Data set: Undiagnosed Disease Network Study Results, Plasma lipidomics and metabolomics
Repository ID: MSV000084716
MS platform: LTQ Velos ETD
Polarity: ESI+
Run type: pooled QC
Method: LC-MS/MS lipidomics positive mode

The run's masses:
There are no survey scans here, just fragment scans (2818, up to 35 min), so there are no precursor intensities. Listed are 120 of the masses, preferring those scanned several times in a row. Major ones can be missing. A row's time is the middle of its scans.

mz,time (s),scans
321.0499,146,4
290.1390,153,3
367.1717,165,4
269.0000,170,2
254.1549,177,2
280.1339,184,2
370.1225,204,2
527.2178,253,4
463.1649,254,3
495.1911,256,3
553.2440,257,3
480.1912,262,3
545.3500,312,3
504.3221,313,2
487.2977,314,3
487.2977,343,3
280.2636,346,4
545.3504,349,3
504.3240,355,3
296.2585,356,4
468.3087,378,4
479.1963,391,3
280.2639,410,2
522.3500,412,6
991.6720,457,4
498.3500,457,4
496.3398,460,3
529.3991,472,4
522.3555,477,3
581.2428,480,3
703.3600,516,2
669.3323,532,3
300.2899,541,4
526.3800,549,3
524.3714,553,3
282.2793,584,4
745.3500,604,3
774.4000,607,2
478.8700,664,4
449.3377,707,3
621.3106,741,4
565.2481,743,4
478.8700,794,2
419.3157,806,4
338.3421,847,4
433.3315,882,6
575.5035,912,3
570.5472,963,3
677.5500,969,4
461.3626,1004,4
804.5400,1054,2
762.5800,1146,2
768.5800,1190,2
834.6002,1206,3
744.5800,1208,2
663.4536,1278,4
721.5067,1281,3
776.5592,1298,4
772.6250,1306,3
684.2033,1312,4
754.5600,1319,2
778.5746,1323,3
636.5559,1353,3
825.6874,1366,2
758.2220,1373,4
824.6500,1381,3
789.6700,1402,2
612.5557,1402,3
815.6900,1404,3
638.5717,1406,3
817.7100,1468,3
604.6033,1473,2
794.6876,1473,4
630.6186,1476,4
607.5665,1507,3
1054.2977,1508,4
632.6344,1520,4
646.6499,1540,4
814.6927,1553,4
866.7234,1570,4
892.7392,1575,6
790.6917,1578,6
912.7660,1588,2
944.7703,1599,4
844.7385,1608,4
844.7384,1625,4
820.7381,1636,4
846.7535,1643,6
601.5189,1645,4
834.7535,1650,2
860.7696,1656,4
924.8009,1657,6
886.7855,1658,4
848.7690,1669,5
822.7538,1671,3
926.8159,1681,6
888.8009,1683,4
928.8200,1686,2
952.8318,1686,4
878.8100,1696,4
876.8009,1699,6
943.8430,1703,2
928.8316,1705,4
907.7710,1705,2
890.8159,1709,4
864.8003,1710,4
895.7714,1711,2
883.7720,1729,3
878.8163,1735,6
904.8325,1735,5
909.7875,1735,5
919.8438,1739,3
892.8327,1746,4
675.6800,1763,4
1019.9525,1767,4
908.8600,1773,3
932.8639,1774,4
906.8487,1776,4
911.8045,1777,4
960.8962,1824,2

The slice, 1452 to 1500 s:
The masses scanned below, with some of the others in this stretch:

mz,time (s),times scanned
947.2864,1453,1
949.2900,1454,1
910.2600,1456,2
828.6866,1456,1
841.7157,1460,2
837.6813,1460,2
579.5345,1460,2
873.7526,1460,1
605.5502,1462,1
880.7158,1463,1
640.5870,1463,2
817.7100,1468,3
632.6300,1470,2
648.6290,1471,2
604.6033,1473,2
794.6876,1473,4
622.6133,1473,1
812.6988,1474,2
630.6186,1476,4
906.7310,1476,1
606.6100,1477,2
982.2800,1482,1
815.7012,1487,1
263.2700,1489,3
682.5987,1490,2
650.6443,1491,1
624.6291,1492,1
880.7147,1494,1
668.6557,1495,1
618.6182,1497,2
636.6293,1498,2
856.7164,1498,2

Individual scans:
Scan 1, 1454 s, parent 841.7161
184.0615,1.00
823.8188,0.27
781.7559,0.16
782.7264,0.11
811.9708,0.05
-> Ion formula probably C49H98N2O6P+. A better scan would help confirm this.

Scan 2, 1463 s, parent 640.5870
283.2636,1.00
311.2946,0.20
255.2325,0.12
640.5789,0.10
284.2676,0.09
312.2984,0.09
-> Ion formula probably C39H78NO5+.
Fragment ions:
  m/z 255.2325 C16H31O2+
  m/z 283.2636 C18H35O2+
  m/z 311.2946 C20H39O2+

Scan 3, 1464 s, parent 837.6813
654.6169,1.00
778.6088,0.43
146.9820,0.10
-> Probably SM 42:1;O2, C47H95N2O6P, as [M+Na]+. Confidence 0.83.
Fragment ions:
  m/z 146.9820 C2H5NaO4P+
  m/z 778.6088 C44H86NNaO6P+ (C3H9N lost)

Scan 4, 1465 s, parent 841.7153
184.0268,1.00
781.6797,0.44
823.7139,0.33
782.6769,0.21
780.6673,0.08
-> Ion formula probably C49H98N2O6P+. A better scan would help confirm this.

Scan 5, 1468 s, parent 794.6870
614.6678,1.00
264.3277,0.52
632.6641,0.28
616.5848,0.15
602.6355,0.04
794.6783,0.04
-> Composition C48H92NO7+; not identified further. A better scan would help confirm this.

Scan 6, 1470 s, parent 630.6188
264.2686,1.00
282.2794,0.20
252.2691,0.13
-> Tentatively the lipid Cer 42:2;O2 (C42H81NO3, [M+H-H2O]+). Confidence 0.67.
Fragment ions:
  m/z 252.2691 C17H34N+
  m/z 264.2686 C18H34N+
  m/z 282.2794 C18H36NO+

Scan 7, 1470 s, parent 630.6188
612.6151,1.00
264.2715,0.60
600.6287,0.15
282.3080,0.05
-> Ion formula probably C42H80NO2+. A better scan would help confirm this.

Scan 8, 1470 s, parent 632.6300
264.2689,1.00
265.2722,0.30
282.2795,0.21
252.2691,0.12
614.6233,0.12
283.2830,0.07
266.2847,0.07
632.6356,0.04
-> Probably Cer 42:1;O2, C42H83NO3, as [M+H-H2O]+. Confidence 0.83.
Fragment ions:
  m/z 252.2691 C17H34N+
  m/z 264.2689 C18H34N+
  m/z 266.2847 C18H36N+
  m/z 282.2795 C18H36NO+
  m/z 614.6233 C42H80NO+ (H2O lost)
  m/z 632.6356 C42H82NO2+ (precursor)

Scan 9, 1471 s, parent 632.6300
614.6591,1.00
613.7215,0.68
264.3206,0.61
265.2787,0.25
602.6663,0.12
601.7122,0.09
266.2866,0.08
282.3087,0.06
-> Likely inorganic or metal-containing ion. A better scan would help confirm this. Confidence 0.78.

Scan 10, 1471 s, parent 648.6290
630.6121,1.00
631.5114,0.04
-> Composition C42H82NO3+; not identified further.

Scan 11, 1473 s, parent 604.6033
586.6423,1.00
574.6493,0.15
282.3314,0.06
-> Likely inorganic or metal-containing ion. Confidence 0.80.

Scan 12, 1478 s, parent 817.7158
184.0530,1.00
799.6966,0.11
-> Probably SM 42:0;O2, C47H97N2O6P, as [M+H]+. A better scan would help confirm this. Confidence 0.81.

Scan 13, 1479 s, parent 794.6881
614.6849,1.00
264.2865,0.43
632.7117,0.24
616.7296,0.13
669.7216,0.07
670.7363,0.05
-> Composition C48H92NO7+; not identified further. A better scan would help confirm this.

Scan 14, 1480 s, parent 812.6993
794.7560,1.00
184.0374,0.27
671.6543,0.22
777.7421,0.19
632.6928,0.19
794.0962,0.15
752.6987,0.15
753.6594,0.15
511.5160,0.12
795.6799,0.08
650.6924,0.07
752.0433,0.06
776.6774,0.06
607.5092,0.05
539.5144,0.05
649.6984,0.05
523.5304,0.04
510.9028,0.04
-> Ion formula probably C48H94NO8+. A better scan would help confirm this.

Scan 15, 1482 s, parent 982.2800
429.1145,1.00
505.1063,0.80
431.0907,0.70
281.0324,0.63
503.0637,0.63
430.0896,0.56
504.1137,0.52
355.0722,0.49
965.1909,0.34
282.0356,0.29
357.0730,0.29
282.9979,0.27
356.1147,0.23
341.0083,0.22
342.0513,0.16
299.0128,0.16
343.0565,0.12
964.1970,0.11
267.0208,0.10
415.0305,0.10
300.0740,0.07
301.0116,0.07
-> Ion formula probably C43H52NO25+. A better scan would help confirm this. Confidence 0.75.
Fragment ions:
  m/z 299.0128 C7H9NO12+•
  m/z 415.0305 C19H11O11+
  m/z 430.0896 C21H18O10+•
  m/z 431.0907 C28H15O5+
  m/z 504.1137 C23H22NO12+

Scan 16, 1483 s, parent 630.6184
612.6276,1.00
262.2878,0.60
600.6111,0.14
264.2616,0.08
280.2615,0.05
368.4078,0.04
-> Composition C42H80NO2+; not identified further. A better scan would help confirm this. Much of the strong signal is not assigned to this ion.

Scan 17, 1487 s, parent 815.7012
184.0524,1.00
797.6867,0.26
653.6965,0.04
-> Probably SM 42:1;O2, C47H95N2O6P, as [M+H]+. Confidence 0.71.
Fragment ions:
  m/z 797.6867 C47H94N2O5P+ (H2O lost)

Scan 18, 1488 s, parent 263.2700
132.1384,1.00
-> Ion formula probably C14H35N2O2+. Confidence 0.74.
Fragment ions:
  m/z 132.1384 C7H18NO+ (C7H17NO lost)

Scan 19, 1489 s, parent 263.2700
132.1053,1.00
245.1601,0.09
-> Ion formula probably C14H35N2O2+. A better scan would help confirm this. Much of the strong signal is not assigned to this ion.

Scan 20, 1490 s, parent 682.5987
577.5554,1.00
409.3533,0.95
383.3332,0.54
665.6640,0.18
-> Ion formula probably C41H80NO6+. A better scan would help confirm this.

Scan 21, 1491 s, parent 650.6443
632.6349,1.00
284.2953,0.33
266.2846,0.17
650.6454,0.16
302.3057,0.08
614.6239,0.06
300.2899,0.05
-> Tentatively the lipid Cer 42:1;O2 (C42H83NO3, [M+H]+). Confidence 0.67.
Fragment ions:
  m/z 266.2846 C18H36N+
  m/z 284.2953 C18H38NO+
  m/z 300.2899 C18H38NO2+
  m/z 302.3057 C18H40NO2+
  m/z 614.6239 C42H80NO+ (2 H2O lost)
  m/z 632.6349 C42H82NO2+ (H2O lost)
  m/z 650.6454 C42H84NO3+ (precursor)

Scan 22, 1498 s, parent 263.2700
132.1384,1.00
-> Ion formula probably C14H35N2O2+. Confidence 0.74.
Fragment ions:
  m/z 132.1384 C7H18NO+ (C7H17NO lost)

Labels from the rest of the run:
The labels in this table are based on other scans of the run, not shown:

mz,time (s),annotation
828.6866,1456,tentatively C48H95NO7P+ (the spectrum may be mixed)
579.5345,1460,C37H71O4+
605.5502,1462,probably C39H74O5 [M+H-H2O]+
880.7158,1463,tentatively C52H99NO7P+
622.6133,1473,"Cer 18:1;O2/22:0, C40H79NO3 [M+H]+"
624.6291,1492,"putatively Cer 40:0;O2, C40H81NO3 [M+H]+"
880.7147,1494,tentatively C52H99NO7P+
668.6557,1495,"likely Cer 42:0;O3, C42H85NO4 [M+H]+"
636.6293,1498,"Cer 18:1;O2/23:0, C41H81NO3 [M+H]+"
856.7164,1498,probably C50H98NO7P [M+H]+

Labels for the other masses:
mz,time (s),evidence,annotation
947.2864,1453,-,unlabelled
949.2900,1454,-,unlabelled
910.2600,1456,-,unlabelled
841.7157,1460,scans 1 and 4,tentatively C49H98N2O6P+
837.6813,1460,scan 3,"likely SM 42:1;O2, C47H95N2O6P [M+Na]+"
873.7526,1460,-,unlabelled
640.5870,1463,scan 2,tentatively C39H78NO5+
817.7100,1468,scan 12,"likely SM 42:0;O2, C47H97N2O6P [M+H]+"
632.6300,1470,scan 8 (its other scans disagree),"likely Cer 42:1;O2, C42H83NO3 [M+H-H2O]+"
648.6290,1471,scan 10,probably C42H82NO3+
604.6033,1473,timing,probably [M+H-H2O]+ of the molecule that gives 622.6133 (Cer 18:1;O2/22:0)
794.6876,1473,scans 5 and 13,probably C48H92NO7+
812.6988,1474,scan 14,tentatively C48H94NO8+
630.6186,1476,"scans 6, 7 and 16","tentatively Cer 42:2;O2, C42H81NO3 [M+H-H2O]+"
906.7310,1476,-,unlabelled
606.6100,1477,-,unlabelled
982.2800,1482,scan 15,tentatively C43H52NO25+
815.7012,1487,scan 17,"likely SM 42:1;O2, C47H95N2O6P [M+H]+"
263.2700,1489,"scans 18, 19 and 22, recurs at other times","tentatively C14H35N2O2+ (perhaps background, or a peak's tail)"
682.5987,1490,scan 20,tentatively C41H80NO6+
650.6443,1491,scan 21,"tentatively Cer 42:1;O2, C42H83NO3 [M+H]+"
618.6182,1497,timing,probably [M+H-H2O]+ of the molecule that gives 636.6293 (Cer 18:1;O2/23:0)

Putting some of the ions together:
- At 1473 s, 2 masses probably come from one molecule, Cer 18:1;O2/22:0 (C40H79NO3): 622.6133 [M+H]+ and 604.6033 [M+H-H2O]+.
- At 1498 s, 2 masses probably come from one molecule, Cer 18:1;O2/23:0 (C41H81NO3): 636.6293 [M+H]+ and 618.6182 [M+H-H2O]+.